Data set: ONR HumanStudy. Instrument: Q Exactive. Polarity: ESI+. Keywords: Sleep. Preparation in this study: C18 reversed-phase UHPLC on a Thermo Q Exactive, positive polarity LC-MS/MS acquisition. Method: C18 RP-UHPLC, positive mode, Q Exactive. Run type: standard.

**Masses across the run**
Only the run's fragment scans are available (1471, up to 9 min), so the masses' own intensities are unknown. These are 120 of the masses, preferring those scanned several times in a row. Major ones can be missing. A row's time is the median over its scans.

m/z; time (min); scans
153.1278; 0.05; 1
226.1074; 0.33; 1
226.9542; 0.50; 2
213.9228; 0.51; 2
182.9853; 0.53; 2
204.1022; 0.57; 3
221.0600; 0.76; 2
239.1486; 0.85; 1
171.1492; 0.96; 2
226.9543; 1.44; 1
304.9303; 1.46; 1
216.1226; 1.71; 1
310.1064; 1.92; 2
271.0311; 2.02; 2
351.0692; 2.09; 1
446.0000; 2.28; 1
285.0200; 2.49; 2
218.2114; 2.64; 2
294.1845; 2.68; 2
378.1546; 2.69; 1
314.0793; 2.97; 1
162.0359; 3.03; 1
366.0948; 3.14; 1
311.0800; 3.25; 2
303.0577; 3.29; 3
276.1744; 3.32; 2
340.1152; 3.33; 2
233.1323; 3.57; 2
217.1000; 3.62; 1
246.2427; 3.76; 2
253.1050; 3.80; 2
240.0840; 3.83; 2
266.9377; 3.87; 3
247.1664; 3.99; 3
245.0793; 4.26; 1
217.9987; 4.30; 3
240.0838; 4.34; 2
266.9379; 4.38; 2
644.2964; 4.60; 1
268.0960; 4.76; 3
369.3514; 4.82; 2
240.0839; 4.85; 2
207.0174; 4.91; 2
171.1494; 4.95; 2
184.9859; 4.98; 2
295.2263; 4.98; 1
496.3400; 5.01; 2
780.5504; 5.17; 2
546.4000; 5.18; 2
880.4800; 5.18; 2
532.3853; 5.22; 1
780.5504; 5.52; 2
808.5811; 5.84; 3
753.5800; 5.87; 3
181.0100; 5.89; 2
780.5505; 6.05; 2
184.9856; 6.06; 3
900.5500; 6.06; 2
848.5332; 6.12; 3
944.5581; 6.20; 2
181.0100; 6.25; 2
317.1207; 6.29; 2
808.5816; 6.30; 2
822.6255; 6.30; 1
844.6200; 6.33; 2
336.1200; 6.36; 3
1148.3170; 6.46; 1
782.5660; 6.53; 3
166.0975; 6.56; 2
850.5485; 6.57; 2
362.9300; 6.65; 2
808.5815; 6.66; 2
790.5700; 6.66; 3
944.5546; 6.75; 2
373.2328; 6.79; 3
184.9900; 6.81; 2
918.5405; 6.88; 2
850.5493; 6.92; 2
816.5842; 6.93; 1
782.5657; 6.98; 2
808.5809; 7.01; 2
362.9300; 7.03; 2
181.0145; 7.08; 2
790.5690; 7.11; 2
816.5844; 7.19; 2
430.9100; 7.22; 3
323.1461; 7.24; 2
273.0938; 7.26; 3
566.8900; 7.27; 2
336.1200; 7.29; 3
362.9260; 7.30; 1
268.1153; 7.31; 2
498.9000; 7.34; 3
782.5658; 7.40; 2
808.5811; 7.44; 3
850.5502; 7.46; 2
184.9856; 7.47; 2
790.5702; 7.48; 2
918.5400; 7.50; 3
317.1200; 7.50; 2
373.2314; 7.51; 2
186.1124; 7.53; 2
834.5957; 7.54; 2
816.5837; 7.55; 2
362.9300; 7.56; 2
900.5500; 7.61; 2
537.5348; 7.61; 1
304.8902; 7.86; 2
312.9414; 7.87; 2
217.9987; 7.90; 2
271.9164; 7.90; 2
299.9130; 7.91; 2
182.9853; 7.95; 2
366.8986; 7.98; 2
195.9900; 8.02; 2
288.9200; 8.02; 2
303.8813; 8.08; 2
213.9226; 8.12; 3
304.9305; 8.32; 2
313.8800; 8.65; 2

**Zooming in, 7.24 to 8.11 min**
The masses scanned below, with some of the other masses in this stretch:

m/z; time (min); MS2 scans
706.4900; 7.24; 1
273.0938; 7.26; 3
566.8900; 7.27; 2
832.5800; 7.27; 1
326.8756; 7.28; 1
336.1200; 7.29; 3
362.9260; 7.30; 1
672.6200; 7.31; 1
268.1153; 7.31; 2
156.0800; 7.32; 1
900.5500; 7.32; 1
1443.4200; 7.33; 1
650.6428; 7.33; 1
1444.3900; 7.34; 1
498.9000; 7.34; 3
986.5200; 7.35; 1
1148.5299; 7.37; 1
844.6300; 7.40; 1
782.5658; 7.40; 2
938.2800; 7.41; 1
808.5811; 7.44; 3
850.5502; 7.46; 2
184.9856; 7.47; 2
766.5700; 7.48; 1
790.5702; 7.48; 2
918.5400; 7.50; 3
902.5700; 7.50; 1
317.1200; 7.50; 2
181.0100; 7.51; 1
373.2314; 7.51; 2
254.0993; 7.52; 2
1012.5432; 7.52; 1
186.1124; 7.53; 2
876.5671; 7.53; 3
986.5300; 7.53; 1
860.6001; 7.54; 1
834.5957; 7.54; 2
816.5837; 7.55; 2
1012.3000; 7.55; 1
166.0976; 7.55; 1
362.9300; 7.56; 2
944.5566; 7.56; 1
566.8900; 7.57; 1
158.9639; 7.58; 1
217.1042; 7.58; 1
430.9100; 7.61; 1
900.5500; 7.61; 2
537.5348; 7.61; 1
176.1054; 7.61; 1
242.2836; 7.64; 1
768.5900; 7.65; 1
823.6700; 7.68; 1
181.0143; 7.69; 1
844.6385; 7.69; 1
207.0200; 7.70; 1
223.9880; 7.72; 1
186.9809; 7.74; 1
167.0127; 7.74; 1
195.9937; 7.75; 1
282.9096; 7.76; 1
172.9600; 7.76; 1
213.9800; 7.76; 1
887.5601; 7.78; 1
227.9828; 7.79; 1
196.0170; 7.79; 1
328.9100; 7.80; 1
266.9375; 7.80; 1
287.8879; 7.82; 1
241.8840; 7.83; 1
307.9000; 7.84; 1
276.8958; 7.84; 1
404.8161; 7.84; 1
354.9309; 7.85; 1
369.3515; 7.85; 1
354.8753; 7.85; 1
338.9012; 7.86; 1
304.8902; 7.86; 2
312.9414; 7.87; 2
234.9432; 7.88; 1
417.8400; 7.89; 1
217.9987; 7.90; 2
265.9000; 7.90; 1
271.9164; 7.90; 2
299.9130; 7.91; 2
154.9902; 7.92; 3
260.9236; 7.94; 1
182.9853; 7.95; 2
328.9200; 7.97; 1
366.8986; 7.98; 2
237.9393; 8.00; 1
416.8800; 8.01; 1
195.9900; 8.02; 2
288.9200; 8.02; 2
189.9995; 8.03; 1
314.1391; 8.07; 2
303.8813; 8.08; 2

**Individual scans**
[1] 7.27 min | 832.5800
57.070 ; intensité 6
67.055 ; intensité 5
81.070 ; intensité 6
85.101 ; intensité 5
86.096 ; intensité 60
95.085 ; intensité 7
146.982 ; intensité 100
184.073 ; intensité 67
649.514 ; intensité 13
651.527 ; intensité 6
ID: Ion C46H84NNaO8P+, likely [M+Na]+ of C46H84NO8P; structure open. Estimated probability 0.84.
Fragment ions: m/z 57.070 C4H9+; m/z 67.055 C5H7+; m/z 81.070 C6H9+; m/z 85.101 C6H13+; m/z 86.096 C5H12N+; m/z 95.085 C7H11+; m/z 146.982 C2H5NaO4P+

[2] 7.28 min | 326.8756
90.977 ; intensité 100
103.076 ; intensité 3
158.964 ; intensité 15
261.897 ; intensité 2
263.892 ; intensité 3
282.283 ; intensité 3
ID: Reads as salt cluster ion (C2H6O6Cl2Na4K+). Estimated probability 0.97.

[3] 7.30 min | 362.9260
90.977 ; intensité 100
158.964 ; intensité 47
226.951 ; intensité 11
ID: Likely salt cluster ion. Estimated probability 0.94.

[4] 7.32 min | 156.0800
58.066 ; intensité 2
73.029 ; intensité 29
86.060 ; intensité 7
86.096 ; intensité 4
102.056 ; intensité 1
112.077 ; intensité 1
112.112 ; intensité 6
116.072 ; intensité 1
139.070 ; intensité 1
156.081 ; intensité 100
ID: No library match. No confident formula.

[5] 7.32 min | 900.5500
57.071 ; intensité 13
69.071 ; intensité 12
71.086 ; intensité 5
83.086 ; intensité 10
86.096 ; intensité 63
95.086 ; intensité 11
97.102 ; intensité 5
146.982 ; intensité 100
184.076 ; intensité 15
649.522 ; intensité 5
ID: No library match. No confident formula.

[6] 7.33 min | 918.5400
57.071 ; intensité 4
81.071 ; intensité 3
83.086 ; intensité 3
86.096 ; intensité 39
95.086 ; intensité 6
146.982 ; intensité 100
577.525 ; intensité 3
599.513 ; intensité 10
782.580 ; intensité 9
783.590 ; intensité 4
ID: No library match. No confident formula.

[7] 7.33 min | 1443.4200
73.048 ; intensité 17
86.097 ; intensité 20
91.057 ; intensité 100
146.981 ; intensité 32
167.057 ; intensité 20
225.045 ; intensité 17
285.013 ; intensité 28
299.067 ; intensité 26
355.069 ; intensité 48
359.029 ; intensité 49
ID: Likely siloxane background ion. Estimated probability 0.95.

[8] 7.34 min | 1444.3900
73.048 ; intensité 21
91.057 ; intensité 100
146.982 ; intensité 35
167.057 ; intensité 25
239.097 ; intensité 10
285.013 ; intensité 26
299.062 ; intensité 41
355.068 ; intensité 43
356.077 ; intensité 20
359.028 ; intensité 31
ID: Likely siloxane background ion. Estimated probability 0.95.

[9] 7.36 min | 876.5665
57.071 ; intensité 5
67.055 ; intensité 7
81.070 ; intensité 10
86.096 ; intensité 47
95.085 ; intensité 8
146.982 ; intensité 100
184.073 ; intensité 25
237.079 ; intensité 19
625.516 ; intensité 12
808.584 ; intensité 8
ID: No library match. No confident formula.

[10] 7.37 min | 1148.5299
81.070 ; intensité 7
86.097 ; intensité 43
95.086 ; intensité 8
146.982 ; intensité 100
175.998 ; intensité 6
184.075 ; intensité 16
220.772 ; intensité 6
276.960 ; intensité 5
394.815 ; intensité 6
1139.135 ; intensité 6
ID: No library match. No confident formula.

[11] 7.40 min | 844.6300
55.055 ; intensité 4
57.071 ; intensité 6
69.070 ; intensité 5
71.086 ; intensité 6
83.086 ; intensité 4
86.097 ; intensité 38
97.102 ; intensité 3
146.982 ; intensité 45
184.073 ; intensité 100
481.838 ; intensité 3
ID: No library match. No confident formula.

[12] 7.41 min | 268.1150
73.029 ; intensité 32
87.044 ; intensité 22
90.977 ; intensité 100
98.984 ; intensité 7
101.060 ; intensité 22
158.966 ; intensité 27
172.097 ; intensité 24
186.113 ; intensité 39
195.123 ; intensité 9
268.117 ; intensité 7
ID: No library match. No confident formula.

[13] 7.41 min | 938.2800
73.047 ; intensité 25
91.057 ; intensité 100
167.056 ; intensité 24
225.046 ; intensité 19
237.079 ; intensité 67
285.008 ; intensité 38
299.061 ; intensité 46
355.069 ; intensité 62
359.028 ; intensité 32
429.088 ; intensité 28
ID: Likely siloxane background ion. Estimated probability 0.95.

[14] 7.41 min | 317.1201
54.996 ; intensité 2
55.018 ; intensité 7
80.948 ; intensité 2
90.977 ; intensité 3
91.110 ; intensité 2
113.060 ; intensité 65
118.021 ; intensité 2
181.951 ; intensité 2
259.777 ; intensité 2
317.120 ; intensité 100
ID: Ion C12H22NaO8+, likely [M+Na]+ of C12H22O8; structure open. Another ion of the same compound would help confirm this. Estimated probability 0.75.
Fragment ions: m/z 55.018 C3H3O+; m/z 113.060 C6H9O2+; m/z 317.120 C12H22NaO8+ (precursor)

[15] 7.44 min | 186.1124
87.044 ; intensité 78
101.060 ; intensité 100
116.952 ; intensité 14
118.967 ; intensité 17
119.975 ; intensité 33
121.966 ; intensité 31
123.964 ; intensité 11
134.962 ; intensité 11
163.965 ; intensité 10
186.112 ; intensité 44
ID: Ion formula probably C9H16NO3+. Estimated probability 0.63.
Fragment ions: m/z 87.044 C4H7O2+; m/z 101.060 C5H9O2+; m/z 186.112 C9H16NO3+ (precursor)

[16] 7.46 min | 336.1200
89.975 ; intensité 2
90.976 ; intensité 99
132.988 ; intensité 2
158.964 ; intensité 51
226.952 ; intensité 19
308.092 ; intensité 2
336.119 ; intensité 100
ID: The ion is C18H19NNaO4+. Another ion of the same compound would help confirm this. Some main peaks are unassigned, so the spectrum may be mixed.

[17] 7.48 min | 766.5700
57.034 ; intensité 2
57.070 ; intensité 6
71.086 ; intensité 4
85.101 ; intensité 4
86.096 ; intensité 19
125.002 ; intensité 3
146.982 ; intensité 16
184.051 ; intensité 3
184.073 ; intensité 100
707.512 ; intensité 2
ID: Ion formula probably C44H81NO7P+. Estimated probability 0.79.
Fragment ions: m/z 57.070 C4H9+; m/z 71.086 C5H11+; m/z 85.101 C6H13+; m/z 86.096 C5H12N+; m/z 184.073 C5H15NO4P+

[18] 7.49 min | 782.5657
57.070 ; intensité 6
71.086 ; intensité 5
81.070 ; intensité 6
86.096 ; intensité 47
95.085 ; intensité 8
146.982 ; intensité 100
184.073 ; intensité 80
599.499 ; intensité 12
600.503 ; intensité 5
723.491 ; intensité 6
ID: Ion C42H82NNaO8P+, likely [M+Na]+ of C42H82NO8P; structure open. Estimated probability 0.74.
Fragment ions: m/z 57.070 C4H9+; m/z 71.086 C5H11+; m/z 81.070 C6H9+; m/z 86.096 C5H12N+; m/z 95.085 C7H11+; m/z 146.982 C2H5NaO4P+; m/z 723.491 C39H73NaO8P+

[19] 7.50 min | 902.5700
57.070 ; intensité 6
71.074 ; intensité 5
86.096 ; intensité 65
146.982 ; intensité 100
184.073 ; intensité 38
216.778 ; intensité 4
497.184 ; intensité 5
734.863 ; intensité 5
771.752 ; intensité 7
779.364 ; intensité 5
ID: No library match. No confident formula.

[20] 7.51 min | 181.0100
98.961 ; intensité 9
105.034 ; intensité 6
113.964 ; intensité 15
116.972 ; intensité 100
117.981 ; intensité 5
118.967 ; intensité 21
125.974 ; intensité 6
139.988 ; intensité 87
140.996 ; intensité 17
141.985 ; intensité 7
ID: Likely inorganic or metal-containing ion. A better scan would help confirm this. Estimated probability 0.74.

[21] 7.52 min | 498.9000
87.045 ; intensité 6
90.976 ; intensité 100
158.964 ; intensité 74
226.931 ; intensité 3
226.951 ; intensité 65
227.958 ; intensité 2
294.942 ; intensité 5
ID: Likely salt cluster ion. Estimated probability 0.96.

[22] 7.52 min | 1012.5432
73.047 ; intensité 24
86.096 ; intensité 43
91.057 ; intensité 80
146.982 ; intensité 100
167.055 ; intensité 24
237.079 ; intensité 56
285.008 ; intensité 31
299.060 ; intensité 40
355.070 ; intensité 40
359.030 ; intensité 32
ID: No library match. No confident formula.

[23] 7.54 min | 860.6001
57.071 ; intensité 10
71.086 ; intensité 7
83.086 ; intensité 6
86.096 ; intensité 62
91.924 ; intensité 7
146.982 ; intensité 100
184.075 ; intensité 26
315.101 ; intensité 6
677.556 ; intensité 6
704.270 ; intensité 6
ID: Ion formula probably C46H87NO11P+. Some main peaks are unassigned, so the spectrum may be mixed.

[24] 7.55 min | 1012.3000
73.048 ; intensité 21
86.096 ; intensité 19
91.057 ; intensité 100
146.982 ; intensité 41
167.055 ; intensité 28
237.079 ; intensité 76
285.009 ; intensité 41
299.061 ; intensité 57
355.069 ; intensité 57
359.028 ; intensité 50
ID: Likely siloxane background ion. A better scan would help confirm this. Estimated probability 0.93.

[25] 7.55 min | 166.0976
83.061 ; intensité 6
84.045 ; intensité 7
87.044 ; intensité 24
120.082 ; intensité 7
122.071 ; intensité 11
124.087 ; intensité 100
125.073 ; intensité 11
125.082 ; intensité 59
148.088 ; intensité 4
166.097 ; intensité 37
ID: Ion C8H12N3O+, likely [M+H]+ of C8H11N3O; structure open. A better scan would help confirm this. Estimated probability 0.82.
Fragment ions: m/z 83.061 C4H7N2+; m/z 84.045 C4H6NO+; m/z 122.071 C6H8N3+; m/z 124.087 C6H10N3+; m/z 166.097 C8H12N3O+ (precursor)
Chance of each structure for C8H11N3O [M+H]+: N-(2,5-dimethylpyrimidin-4-yl)acetamide, CC(=O)Nc1nc(C)ncc1C (in silico): 6%; N-(4,6-dimethylpyrimidin-2-yl)acetamide, CC(=O)Nc1nc(C)cc(C)n1: 4%; not listed: 90%

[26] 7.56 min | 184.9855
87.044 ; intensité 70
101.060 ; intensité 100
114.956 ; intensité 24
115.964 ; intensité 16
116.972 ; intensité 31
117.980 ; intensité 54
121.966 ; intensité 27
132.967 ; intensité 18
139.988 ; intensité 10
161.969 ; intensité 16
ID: Likely inorganic or metal-containing ion. Estimated probability 0.80.

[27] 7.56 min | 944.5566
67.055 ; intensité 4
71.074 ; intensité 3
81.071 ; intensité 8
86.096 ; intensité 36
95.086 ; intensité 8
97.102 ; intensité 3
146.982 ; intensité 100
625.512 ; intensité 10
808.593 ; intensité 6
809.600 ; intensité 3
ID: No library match. No confident formula.

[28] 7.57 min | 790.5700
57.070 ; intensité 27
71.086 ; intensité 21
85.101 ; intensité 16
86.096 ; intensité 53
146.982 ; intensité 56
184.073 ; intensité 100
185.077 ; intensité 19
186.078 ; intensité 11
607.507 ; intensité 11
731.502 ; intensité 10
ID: Ion formula probably C44H82NNaO7P+. Estimated probability 0.56.
Fragment ions: m/z 57.070 C4H9+; m/z 71.086 C5H11+; m/z 85.101 C6H13+; m/z 86.096 C5H12N+; m/z 146.982 C2H5NaO4P+; m/z 731.502 C41H73NaO7P+

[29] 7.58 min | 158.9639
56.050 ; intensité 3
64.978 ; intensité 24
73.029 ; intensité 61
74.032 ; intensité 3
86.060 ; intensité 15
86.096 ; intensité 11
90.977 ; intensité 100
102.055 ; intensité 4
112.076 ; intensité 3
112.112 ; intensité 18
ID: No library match. No confident formula.

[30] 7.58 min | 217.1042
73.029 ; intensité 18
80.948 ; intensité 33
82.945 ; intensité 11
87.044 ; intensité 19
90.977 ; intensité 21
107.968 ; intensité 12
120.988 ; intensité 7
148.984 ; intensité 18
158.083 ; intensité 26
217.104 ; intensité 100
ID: Likely inorganic or metal-containing ion. A better scan would help confirm this. Estimated probability 0.76.

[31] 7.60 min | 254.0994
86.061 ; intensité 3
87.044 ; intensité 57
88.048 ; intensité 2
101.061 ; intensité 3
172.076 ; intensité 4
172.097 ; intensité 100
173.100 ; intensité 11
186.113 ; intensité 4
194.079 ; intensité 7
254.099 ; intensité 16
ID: [M+Na]+ of C10H17NO5; best candidate, uncertain: 2-[acetyl(2-acetyloxyethyl)amino]ethyl acetate, CC(=O)OCCN(CCOC(C)=O)C(C)=O. Estimated probability 0.65. Likely class: Carboxylic acids and derivatives.
Fragment ions: m/z 87.044 C4H7O2+; m/z 172.097 C8H14NO3+; m/z 186.113 C9H16NO3+; m/z 194.079 C8H13NNaO3+; m/z 254.099 C10H17NNaO5+ (precursor)
Chance of each structure for C10H17NO5 [M+Na]+: 2-[acetyl(2-acetyloxyethyl)amino]ethyl acetate, CC(=O)OCCN(CCOC(C)=O)C(C)=O: 65%; not listed: 35%

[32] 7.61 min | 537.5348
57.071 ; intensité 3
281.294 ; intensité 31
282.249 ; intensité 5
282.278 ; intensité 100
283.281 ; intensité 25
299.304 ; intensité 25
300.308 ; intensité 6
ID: [M+H]+ of C34H68N2O2; a weak lead is N-[2-(hexadecanoylamino)ethyl]hexadecanamide, CCCCCCCCCCCCCCCC(=O)NCCNC(=O)CCCCCCCCCCCCCCC or something close to it. Estimated probability 0.68.
Fragment ions: m/z 281.294 C18H37N2+; m/z 282.278 C18H36NO+; m/z 299.304 C18H39N2O+

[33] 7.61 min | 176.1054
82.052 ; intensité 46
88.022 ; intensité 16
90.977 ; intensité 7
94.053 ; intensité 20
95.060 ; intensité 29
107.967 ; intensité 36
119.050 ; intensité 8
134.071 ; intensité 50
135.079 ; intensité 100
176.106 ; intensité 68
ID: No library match. No confident formula.

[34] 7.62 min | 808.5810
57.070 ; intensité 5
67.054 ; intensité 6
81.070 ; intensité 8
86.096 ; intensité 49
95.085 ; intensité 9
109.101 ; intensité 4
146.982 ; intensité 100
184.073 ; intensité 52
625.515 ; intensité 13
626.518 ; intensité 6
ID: Ion C44H84NNaO8P+, likely [M+Na]+ of C44H84NO8P; structure open. Estimated probability 0.74.
Fragment ions: m/z 57.070 C4H9+; m/z 67.054 C5H7+; m/z 81.070 C6H9+; m/z 86.096 C5H12N+; m/z 95.085 C7H11+; m/z 109.101 C8H13+; m/z 146.982 C2H5NaO4P+

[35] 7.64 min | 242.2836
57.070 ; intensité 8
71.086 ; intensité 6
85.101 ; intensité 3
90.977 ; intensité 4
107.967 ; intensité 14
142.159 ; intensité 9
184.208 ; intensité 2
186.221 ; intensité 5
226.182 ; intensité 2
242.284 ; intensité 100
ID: The ion is C16H36N+. Estimated probability 0.99. Likely class: Organonitrogen compounds.
Fragment ions: m/z 57.070 C4H9+; m/z 71.086 C5H11+; m/z 85.101 C6H13+; m/z 142.159 C9H20N+; m/z 186.221 C12H28N+; m/z 242.284 C16H36N+ (precursor)

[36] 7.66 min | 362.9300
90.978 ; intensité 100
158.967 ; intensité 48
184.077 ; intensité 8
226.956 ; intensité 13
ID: Likely salt cluster ion. Estimated probability 0.97.

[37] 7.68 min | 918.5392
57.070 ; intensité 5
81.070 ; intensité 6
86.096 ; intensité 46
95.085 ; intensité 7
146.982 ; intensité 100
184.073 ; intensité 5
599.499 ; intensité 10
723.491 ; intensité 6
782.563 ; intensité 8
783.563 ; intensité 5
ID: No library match. No confident formula.

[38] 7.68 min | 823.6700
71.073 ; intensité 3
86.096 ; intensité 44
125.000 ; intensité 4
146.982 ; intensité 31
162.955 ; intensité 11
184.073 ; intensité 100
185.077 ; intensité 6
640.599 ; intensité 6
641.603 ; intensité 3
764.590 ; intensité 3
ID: Ion formula probably C46H93N2NaO6P+. Estimated probability 0.58.
Fragment ions: m/z 86.096 C5H12N+; m/z 146.982 C2H5NaO4P+

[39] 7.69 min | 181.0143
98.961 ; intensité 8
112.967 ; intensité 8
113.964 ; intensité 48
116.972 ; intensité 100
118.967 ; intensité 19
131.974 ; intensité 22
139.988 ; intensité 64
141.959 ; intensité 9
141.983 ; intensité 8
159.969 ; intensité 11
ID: Likely inorganic or metal-containing ion. Estimated probability 0.80.

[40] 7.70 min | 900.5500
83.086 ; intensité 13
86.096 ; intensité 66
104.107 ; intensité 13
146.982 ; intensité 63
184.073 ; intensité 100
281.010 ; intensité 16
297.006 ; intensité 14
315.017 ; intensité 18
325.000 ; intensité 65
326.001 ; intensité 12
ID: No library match. No confident formula.

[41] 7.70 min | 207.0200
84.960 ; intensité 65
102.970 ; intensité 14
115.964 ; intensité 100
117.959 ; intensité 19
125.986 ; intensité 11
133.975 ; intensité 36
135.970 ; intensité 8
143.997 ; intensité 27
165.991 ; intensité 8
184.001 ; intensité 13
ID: Likely inorganic or metal-containing ion. Estimated probability 0.80.

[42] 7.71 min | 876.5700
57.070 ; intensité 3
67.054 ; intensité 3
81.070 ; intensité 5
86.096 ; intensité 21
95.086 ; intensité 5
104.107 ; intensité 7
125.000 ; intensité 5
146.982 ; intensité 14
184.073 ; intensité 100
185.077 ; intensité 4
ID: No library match. No confident formula.

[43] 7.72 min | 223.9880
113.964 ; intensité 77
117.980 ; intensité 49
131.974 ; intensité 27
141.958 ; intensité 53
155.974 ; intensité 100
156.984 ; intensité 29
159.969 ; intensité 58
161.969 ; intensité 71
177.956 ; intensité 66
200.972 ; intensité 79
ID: Likely inorganic or metal-containing ion. Estimated probability 0.80.

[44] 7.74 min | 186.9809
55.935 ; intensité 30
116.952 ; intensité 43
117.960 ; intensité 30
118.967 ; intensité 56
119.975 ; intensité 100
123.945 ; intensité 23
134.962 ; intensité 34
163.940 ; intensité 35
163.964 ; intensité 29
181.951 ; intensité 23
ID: Likely inorganic or metal-containing ion. Estimated probability 0.80.

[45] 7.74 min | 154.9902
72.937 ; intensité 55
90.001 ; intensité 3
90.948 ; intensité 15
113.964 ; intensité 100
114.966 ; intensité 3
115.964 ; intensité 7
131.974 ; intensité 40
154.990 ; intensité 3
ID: Likely inorganic or metal-containing ion. Estimated probability 0.80.

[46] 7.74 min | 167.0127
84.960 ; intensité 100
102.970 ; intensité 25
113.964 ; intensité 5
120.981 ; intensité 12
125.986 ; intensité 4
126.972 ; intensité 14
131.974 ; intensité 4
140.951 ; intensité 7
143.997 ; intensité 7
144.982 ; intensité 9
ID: Likely inorganic or metal-containing ion. Estimated probability 0.80.

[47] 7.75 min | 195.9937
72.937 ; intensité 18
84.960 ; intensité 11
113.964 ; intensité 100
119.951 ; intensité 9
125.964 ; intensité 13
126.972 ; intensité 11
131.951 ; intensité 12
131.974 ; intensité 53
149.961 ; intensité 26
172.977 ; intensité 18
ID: Likely inorganic or metal-containing ion. Estimated probability 0.80.

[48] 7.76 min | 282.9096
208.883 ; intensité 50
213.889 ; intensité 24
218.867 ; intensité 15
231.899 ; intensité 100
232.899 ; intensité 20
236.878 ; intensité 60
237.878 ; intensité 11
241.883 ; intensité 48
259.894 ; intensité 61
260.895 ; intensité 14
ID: Likely inorganic or metal-containing ion. Estimated probability 0.80.

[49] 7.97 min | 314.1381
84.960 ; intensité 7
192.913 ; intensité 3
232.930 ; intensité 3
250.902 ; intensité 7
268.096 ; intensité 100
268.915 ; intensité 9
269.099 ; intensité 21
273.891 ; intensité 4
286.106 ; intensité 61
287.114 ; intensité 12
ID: [M+H]+ of C18H19NO4, probably Coumarin 314, CCOC(=O)c1cc2cc3c4c(c2oc1=O)CCCN4CCC3. A better scan would help confirm this. Estimated probability 0.80.
Fragment ions: m/z 268.096 C16H14NO3+; m/z 286.106 C16H16NO4+; m/z 287.114 C16H17NO4+•
Chance of each structure for C18H19NO4 [M+H]+: Coumarin 314, CCOC(=O)c1cc2cc3c4c(c2oc1=O)CCCN4CCC3: 80%; not listed: 20%

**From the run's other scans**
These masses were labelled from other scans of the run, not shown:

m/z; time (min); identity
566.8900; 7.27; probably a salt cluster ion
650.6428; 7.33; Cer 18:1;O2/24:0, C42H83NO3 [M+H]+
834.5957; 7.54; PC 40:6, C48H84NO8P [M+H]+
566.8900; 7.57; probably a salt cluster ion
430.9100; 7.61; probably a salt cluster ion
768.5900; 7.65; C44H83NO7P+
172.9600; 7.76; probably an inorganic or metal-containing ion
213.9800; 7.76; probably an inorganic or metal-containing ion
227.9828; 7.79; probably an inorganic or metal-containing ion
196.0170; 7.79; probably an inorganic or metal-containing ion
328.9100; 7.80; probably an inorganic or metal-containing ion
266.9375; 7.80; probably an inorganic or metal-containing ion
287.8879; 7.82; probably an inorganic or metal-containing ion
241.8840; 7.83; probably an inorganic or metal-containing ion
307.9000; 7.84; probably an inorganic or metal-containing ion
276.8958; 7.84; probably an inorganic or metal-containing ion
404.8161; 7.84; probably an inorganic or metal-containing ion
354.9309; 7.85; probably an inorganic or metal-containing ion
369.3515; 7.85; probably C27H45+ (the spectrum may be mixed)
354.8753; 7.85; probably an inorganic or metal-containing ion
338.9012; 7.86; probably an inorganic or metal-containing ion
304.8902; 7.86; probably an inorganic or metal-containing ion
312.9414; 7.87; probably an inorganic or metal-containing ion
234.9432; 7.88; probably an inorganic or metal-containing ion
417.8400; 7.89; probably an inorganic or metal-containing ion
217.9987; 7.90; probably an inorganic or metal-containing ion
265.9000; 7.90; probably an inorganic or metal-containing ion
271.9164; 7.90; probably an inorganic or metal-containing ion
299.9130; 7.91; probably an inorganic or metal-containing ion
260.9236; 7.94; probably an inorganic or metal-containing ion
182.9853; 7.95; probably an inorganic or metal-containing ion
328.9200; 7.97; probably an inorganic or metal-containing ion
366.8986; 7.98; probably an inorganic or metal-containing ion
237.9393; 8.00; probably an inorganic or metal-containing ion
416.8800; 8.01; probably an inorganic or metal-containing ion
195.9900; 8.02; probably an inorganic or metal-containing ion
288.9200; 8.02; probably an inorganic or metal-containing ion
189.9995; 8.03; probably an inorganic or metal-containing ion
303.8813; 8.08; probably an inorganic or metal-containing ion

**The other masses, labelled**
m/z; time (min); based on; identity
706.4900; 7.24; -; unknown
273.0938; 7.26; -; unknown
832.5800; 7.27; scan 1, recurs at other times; probably C46H84NO8P [M+Na]+ (perhaps background, or a peak's tail)
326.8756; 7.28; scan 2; probably a salt cluster ion
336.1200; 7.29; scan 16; probably C18H19NNaO4+ (the spectrum may be mixed)
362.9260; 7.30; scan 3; probably a salt cluster ion
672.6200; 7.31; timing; probably [M+Na]+ of the molecule that gives 650.6428 (Cer 18:1;O2/24:0)
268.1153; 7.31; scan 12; unknown
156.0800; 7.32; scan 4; unknown
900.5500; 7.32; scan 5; unknown
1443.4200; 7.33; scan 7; probably a siloxane background ion
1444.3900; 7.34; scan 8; probably a siloxane background ion
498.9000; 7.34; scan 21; probably a salt cluster ion
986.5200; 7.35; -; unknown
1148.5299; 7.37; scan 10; unknown
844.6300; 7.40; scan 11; unknown
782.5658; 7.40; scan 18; probably C42H82NO8P [M+Na]+
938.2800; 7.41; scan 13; probably a siloxane background ion
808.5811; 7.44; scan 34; probably C44H84NO8P [M+Na]+
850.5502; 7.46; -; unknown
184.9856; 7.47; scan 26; probably an inorganic or metal-containing ion
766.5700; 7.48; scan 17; tentatively C44H81NO7P+
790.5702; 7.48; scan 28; tentatively C44H82NNaO7P+
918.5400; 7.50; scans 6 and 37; unknown
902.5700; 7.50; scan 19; unknown
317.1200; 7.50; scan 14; probably C12H22O8 [M+Na]+
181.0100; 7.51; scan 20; probably an inorganic or metal-containing ion
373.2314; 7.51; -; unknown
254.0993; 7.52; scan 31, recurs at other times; tentatively 2-[acetyl(2-acetyloxyethyl)amino]ethyl acetate, C10H17NO5 [M+Na]+, usually a lab contaminant (perhaps background, or a peak's tail)
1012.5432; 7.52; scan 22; unknown
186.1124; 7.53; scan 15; tentatively C9H16NO3+
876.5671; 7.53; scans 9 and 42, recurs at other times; unknown (perhaps background, or a peak's tail)
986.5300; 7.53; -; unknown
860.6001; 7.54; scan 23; tentatively C46H87NO11P+ (the spectrum may be mixed)
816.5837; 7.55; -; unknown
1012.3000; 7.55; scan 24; probably a siloxane background ion
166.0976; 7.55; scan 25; probably C8H11N3O [M+H]+
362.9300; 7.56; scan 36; probably a salt cluster ion
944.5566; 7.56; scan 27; unknown
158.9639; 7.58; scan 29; unknown
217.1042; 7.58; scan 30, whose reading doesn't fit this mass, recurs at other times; unknown (perhaps background, or a peak's tail)
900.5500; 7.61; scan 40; unknown
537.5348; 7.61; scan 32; tentatively N-[2-(hexadecanoylamino)ethyl]hexadecanamide or an isomer, C34H68N2O2 [M+H]+, usually a lab contaminant
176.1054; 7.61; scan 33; unknown
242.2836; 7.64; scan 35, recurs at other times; C16H36N+ (perhaps background, or a peak's tail)
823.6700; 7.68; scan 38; tentatively C46H93N2NaO6P+
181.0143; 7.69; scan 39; probably an inorganic or metal-containing ion
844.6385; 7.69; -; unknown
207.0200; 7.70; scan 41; probably an inorganic or metal-containing ion
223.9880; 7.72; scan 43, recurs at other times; probably an inorganic or metal-containing ion (perhaps background, or a peak's tail)
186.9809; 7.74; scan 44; probably an inorganic or metal-containing ion
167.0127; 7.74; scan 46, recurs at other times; probably an inorganic or metal-containing ion (perhaps background, or a peak's tail)
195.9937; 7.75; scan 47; probably an inorganic or metal-containing ion
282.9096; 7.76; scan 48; probably an inorganic or metal-containing ion
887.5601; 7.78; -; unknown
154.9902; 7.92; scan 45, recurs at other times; probably an inorganic or metal-containing ion (perhaps background, or a peak's tail)
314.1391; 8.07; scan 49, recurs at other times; likely Coumarin 314, C18H19NO4 [M+H]+, usually a lab contaminant (perhaps background, or a peak's tail)

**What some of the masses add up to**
- At 7.33 min, 2 masses probably come from one molecule, Cer 18:1;O2/24:0 (C42H83NO3): 650.6428 [M+H]+ and 672.6200 [M+Na]+.